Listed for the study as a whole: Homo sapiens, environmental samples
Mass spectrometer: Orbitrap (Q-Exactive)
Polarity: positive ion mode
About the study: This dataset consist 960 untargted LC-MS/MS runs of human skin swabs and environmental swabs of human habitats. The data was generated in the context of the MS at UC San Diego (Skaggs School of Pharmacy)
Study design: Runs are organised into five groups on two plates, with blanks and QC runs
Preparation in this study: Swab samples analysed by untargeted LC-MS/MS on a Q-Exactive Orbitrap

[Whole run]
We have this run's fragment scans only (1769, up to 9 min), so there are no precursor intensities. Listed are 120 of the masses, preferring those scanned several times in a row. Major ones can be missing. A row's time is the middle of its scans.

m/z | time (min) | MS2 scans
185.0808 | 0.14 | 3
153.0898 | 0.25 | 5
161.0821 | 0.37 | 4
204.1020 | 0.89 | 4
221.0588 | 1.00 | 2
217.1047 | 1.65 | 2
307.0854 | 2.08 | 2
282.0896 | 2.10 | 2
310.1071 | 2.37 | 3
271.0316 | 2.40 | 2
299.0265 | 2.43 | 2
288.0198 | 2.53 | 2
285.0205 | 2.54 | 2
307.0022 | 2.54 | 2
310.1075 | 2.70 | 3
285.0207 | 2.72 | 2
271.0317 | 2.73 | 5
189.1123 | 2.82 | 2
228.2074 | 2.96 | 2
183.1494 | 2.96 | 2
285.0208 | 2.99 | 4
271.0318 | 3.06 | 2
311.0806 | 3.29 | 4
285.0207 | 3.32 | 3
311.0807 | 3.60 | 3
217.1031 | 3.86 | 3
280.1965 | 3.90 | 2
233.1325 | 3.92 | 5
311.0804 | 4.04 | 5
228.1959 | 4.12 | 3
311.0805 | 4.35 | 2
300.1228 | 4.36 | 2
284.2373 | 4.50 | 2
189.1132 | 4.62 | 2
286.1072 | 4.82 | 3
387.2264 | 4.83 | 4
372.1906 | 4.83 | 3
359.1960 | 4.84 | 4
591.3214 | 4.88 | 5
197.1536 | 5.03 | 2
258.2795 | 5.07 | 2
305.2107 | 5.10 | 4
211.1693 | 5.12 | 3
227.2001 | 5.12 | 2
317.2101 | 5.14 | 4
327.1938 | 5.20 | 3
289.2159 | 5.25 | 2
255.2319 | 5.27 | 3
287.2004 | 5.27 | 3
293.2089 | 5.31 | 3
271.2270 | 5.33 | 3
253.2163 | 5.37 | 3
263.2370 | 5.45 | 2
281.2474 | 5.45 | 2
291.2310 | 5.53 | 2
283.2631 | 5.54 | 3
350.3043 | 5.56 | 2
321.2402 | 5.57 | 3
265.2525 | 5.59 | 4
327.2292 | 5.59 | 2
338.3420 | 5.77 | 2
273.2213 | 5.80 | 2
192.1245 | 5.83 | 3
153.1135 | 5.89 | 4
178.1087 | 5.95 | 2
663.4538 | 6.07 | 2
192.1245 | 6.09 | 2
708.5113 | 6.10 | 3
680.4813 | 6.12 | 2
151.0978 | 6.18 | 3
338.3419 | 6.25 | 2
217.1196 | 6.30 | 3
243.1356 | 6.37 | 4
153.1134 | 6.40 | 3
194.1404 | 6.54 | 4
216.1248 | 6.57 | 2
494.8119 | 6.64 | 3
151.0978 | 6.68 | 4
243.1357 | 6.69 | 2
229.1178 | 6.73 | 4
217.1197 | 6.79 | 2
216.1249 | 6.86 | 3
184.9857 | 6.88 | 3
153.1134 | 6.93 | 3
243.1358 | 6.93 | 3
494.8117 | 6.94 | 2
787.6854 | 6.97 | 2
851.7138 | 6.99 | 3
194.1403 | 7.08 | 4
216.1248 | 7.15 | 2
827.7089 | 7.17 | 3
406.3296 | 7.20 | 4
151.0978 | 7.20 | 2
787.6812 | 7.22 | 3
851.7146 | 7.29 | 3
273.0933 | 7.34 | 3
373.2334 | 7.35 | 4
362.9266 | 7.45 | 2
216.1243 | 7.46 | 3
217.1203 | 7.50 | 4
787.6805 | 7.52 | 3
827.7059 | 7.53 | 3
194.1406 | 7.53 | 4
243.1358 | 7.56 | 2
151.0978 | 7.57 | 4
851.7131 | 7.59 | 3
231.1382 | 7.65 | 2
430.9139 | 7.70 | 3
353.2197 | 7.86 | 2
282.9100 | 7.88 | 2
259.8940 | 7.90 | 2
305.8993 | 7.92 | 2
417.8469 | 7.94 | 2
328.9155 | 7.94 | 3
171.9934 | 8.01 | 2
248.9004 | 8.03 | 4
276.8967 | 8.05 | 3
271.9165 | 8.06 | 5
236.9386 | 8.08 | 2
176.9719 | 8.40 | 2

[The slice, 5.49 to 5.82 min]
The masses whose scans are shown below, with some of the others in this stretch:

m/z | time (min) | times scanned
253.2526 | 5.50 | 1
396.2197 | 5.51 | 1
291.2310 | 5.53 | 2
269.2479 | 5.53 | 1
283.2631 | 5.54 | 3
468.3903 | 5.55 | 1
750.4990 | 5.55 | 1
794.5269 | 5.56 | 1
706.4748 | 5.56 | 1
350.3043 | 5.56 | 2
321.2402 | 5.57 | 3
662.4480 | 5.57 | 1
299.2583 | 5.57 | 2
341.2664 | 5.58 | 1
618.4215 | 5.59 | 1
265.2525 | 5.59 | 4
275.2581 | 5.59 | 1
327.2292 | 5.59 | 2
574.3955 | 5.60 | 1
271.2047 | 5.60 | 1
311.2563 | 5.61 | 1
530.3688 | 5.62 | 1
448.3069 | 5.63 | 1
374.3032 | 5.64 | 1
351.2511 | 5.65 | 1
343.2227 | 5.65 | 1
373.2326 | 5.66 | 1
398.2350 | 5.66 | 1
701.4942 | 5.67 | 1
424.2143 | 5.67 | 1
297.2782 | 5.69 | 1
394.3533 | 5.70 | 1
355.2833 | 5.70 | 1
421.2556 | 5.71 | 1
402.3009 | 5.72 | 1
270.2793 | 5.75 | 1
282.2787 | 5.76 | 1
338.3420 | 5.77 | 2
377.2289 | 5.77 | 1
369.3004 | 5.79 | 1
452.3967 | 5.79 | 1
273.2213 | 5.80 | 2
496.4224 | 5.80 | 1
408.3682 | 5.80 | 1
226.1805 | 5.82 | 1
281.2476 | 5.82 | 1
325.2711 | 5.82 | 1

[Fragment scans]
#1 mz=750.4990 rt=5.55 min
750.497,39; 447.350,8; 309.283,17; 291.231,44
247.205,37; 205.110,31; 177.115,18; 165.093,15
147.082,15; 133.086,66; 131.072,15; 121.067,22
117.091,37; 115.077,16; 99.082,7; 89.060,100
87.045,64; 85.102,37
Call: Ion formula probably C38H72NO13+. Estimated probability 0.85.
Peaks: 85.102 C6H13+; 87.045 C4H7O2+; 89.060 C4H9O2+; 117.091 C6H13O2+; 133.086 C6H13O3+; 177.115 C11H15NO+•; 205.110 C12H15NO2+•; 247.205 C17H27O+; 291.231 C19H31O2+; 750.497 C38H72NO13+ (precursor)

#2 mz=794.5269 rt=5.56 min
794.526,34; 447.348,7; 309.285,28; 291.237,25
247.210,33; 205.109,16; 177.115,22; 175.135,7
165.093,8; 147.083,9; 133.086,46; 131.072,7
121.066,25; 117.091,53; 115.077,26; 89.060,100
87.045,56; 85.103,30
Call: Small ions: 89.060 C4H9O2+. Often a marker: 89.060 (polyethylene glycol unit); isomers are possible.

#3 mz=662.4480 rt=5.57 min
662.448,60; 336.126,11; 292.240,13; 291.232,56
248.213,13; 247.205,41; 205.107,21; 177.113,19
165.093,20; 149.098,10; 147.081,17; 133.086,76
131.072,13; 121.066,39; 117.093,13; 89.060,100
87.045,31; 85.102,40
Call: Tentatively CCCCCCCCCc1ccc(OCCOCCOCCOCCOCCOCCOCCOCCOCCC(=O)O)cc1 (C34H60O11, [M+NH4]+). Estimated probability 0.56.
Possible structures for C34H60O11 [M+NH4]+ (probability): 56% CCCCCCCCCc1ccc(OCCOCCOCCOCCOCCOCCOCCOCCOCCC(=O)O)cc1; 5% CCCCCCCCCc1ccc(OCCOCCOCCOCCOCCOCCOCCOCCOCC(=O)OC)cc1; 3% CCCCCCCCc1ccc(OCCOCCOCCOCCOCCOCCOCCOCCOCCOCC=O)cc1; 36% something else
Peaks: 85.102 C6H13+; 87.045 C4H7O2+; 89.060 C4H9O2+; 133.086 C6H13O3+; 147.081 C10H11O+; 177.113 C8H17O4+; 205.107 C9H17O5+; 247.205 C17H27O+; 248.213 C17H28O+•; 291.232 C19H31O2+; 292.240 C19H32O2+•; 662.448 C34H64NO11+ (precursor)

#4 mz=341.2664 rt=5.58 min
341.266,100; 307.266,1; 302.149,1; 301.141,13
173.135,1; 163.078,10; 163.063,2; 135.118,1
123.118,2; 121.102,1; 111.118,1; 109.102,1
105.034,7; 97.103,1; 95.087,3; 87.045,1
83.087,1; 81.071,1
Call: Small ions: 135.118 C10H15+, 123.118 C9H15+, 121.102 C9H13+, 111.118 C8H15+, 109.102 C8H13+, 83.087 C6H11+, 81.071 C6H9+.

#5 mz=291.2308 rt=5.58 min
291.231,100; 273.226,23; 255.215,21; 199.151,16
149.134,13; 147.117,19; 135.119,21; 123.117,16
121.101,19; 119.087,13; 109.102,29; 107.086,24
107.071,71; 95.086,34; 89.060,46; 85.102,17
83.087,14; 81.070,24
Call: Small ions: 147.117 C11H15+, 123.117 C9H15+, 121.101 C9H13+, 109.102 C8H13+, 107.086 C8H11+, 95.086 C7H11+, 89.060 C4H9O2+, 85.102 C6H13+, 81.070 C6H9+. Often a marker: 89.060 (polyethylene glycol unit); isomers are possible.

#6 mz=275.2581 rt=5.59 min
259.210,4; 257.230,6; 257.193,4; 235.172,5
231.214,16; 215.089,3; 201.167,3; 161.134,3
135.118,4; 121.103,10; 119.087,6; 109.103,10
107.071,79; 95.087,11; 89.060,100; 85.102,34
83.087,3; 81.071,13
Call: Ion C16H35O3+, likely [M+H]+ of C16H34O3; structure open. This scan alone may not settle the call. Estimated probability 0.73.
Possible structures for C16H34O3 [M+H]+ (probability): 35% 2-(2-dodecoxyethoxy)ethanol, CCCCCCCCCCCCOCCOCCO; 65% something else
Peaks: 85.102 C6H13+; 107.071 C4H11O3+; 135.118 C10H15+

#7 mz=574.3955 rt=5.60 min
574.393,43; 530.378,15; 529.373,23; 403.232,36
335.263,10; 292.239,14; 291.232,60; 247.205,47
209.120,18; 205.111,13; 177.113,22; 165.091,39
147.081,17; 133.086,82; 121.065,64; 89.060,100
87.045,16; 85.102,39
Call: Tentatively CCCCCCCCCc1ccc(OCCOCCOCCOCCOCCOCCOCCC(=O)O)cc1 or a related isomer (C30H52O9, [M+NH4]+). Estimated probability 0.51.
Possible structures for C30H52O9 [M+NH4]+ (probability): 29% CCCCCCCCCc1ccc(OCCOCCOCCOCCOCCOCCOCCC(=O)O)cc1; 4% CCCCCCCCCc1ccc(OCCOCCOCCOCCOCCOCCOCCOC=O)cc1 (in silico); 67% something else
Peaks: 85.102 C6H13+; 87.045 C4H7O2+; 89.060 C4H9O2+; 121.065 C8H9O+; 133.086 C6H13O3+; 147.081 C10H11O+; 165.091 C10H13O2+; 177.113 C8H17O4+; 205.111 C12H15NO2+•; 209.120 C15H15N+•; 247.205 C17H27O+; 291.232 C19H31O2+; 292.239 C19H32O2+•; 403.232 C20H35O8+; 529.373 C29H53O8+; 574.393 C30H56NO9+ (precursor)

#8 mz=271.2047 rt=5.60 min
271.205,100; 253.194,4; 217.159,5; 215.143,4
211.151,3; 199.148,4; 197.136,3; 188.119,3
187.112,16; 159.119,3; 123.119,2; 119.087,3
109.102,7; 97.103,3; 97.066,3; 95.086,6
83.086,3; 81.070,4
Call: Ion formula probably C19H27O+.

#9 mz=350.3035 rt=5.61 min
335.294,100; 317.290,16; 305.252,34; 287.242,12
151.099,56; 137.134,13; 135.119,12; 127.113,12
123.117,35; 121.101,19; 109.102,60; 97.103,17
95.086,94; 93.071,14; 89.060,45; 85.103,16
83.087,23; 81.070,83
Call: Ion C22H40NO2+, likely [M+NH4]+ of C22H36O2; structure open. This scan alone may not settle the call. Estimated probability 0.72.
Peaks: 81.070 C6H9+; 93.071 C7H9+; 95.086 C7H11+; 109.102 C8H13+; 121.101 C9H13+; 123.117 C9H15+

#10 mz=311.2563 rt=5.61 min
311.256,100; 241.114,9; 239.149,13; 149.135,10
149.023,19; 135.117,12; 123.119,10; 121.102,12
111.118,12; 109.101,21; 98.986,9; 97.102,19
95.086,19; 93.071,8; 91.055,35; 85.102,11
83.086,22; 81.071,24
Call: Small ions: 135.117 C10H15+, 109.101 C8H13+, 97.102 C7H13+, 95.086 C7H11+, 91.055 C7H7+, 83.086 C6H11+, 81.071 C6H9+. Often a marker: 91.055 (benzyl or tropylium); isomers are possible.

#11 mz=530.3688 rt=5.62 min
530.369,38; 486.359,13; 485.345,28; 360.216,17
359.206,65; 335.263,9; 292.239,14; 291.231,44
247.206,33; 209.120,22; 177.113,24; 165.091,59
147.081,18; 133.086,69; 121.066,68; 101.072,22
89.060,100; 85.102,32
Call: Small ions: 89.060 C4H9O2+, 85.102 C6H13+. Often a marker: 89.060 (polyethylene glycol unit); isomers are possible.

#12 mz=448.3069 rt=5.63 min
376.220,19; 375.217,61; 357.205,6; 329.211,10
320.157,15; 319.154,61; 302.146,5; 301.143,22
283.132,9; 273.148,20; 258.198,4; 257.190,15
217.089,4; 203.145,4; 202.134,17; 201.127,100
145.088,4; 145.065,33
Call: Ranked ion formulas (unconfirmed): C26H42NO5+, score 0.36.

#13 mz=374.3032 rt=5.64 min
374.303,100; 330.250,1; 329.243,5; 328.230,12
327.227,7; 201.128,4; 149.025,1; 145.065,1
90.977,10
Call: Ion formula C22H41NNaO2+; adduct and structure open. This ion alone may not settle the call.

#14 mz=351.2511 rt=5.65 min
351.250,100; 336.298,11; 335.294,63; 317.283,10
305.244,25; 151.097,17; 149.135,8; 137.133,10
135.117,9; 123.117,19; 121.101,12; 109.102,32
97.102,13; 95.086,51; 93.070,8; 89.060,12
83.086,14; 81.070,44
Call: Ion C19H36NaO4+, likely [M+Na]+ of C19H36O4; structure open. Estimated probability 0.84.
Peaks: 81.070 C6H9+; 83.086 C6H11+; 93.070 C7H9+; 95.086 C7H11+; 97.102 C7H13+; 109.102 C8H13+; 121.101 C9H13+; 123.117 C9H15+; 135.117 C10H15+; 137.133 C10H17+; 151.097 C6H15O4+; 305.244 C18H34NaO2+; 351.250 C19H36NaO4+ (precursor)

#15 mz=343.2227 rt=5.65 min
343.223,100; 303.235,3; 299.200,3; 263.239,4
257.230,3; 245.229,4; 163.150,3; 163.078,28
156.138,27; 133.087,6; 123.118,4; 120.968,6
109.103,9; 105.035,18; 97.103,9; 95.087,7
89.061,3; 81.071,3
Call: Ion formula probably C17H31N2O5+. This scan alone may not settle the call.

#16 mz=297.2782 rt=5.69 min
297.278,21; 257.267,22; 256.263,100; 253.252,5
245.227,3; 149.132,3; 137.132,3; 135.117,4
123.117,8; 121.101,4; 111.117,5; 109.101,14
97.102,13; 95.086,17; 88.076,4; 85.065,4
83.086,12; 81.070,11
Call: Ion C19H37O2+, likely [M+H]+ of C19H36O2; structure open. Some main peaks are unassigned, so the spectrum may be mixed.

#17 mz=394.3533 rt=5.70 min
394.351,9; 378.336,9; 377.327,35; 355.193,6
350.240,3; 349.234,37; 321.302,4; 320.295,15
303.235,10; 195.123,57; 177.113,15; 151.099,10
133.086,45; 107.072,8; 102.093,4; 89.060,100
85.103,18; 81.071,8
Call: Ion C21H48NO5+, likely [M+NH4]+ of C21H44O5; structure open. Estimated probability 0.87.
Possible structures for C21H44O5 [M+NH4]+ (probability): 19% 2-[2-[2-(2-tridecoxyethoxy)ethoxy]ethoxy]ethanol, CCCCCCCCCCCCCOCCOCCOCCOCCO; 81% something else
Peaks: 195.123 C8H19O5+; 377.327 C21H45O5+; 394.351 C21H48NO5+ (precursor)

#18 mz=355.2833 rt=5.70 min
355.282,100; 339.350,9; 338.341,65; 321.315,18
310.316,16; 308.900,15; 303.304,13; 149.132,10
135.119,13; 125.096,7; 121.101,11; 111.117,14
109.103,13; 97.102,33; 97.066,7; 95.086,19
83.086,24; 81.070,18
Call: Small ions: 149.132 C11H17+, 121.101 C9H13+, 111.117 C8H15+, 97.102 C7H13+, 95.086 C7H11+, 83.086 C6H11+, 81.070 C6H9+.

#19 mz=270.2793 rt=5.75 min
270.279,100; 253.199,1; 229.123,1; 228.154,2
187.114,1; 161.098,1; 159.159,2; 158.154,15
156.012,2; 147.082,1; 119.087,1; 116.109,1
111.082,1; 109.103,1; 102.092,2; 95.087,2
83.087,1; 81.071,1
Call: Ion C17H36NO+, likely [M+H]+ of C17H35NO; structure open. Estimated probability 0.87.
Possible structures for C17H35NO [M+H]+ (probability): 27% N-octylnonanamide, CCCCCCCCNC(=O)CCCCCCCC; 4% 7-methyl-N-octyloctanamide, CCCCCCCCNC(=O)CCCCCC(C)C; 69% something else
Peaks: 83.087 C6H11+; 95.087 C7H11+; 102.092 C5H12NO+; 158.154 C9H20NO+; 270.279 C17H36NO+ (precursor)

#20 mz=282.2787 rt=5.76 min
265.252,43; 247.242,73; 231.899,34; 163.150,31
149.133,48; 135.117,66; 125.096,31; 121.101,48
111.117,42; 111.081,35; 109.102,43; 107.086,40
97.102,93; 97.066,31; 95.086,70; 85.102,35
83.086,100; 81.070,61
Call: Ranked ion formulas (unconfirmed): C18H36NO+, score 0.66. If right, neutral C18H35NO, [M+H]+. Under C18H36NO+: assigned ions: 247.242 C18H31+, 149.133 C11H17+, 135.117 C10H15+, 125.096 C8H13O+, 121.101 C9H13+, 111.117 C8H15+, 111.081 C7H11O+, 109.102 C8H13+, 107.086 C8H11+, 97.102 C7H13+, 95.086 C7H11+, 85.102 C6H13+, 83.086 C6H11+, 81.070 C6H9+. Losses from the precursor: NH3 to 265.252, H2O + NH3 to 247.242.

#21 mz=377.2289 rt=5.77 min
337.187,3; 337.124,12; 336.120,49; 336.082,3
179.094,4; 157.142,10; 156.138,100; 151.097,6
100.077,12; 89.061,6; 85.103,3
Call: Ion formula probably C20H34NaO5+. This ion alone may not settle the call. Some main peaks are unassigned, so the spectrum may be mixed.

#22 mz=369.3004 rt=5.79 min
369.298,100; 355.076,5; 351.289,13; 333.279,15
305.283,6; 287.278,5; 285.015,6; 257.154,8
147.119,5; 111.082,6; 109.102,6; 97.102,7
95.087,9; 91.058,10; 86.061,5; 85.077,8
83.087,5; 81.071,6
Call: Small ions: 109.102 C8H13+, 97.102 C7H13+, 85.077 C4H9N2+.

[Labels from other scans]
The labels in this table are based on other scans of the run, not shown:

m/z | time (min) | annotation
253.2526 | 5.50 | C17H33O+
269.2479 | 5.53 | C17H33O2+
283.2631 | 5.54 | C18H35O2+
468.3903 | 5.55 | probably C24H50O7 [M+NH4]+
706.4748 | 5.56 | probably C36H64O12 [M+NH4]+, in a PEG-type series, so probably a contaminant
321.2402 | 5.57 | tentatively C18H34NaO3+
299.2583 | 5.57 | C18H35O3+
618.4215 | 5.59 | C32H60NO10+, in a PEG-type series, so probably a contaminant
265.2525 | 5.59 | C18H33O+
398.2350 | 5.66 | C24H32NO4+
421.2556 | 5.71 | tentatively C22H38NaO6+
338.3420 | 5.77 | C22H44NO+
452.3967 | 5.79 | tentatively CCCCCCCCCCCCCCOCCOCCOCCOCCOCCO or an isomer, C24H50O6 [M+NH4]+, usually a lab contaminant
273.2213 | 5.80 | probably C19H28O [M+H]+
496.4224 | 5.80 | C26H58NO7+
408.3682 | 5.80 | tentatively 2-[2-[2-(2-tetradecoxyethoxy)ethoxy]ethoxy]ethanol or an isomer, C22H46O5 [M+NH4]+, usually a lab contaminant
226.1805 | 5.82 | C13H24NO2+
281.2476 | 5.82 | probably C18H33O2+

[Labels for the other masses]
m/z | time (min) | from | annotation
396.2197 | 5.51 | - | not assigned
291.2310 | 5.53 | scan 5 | not assigned
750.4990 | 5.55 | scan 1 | tentatively C38H72NO13+, in a PEG-type series, so probably a contaminant
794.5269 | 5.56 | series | probably an ethoxylated polymer, in a series 44.026 Da apart in neutral mass
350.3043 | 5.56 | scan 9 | probably C22H36O2 [M+NH4]+
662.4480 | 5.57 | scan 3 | tentatively CCCCCCCCCc1ccc(OCCOCCOCCOCCOCCOCCOCCOCCOCCC(=O)O)cc1, C34H60O11 [M+NH4]+, usually a lab contaminant
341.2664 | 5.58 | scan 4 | not assigned
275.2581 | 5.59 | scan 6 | probably C16H34O3 [M+H]+
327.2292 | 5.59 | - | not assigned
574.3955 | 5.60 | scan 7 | tentatively CCCCCCCCCc1ccc(OCCOCCOCCOCCOCCOCCOCCC(=O)O)cc1 or an isomer, C30H52O9 [M+NH4]+, usually a lab contaminant
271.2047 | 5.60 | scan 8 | tentatively C19H27O+
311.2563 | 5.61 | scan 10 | not assigned
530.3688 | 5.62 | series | probably an ethoxylated polymer, in a series 44.026 Da apart in neutral mass
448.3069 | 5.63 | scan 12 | not assigned
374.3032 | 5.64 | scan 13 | probably C22H41NNaO2+
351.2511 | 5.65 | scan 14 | probably C19H36O4 [M+Na]+
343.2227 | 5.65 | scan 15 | tentatively C17H31N2O5+
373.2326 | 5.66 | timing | probably [M+2Na-H]+ of the molecule that gives 351.2511 (C19H36O4)
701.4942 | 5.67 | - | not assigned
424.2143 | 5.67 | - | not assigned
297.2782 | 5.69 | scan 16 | probably C19H36O2 [M+H]+ (the spectrum may be mixed)
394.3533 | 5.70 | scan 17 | probably C21H44O5 [M+NH4]+
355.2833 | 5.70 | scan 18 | not assigned
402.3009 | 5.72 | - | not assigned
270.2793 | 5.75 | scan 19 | probably C17H35NO [M+H]+
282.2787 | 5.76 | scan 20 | not assigned
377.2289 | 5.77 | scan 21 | tentatively C20H34NaO5+ (the spectrum may be mixed)
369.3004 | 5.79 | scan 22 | not assigned
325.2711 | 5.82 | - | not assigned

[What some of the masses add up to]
- At 5.65 min, 2 masses probably come from one molecule, C19H36O4: 351.2511 [M+Na]+ and 373.2326 [M+2Na-H]+.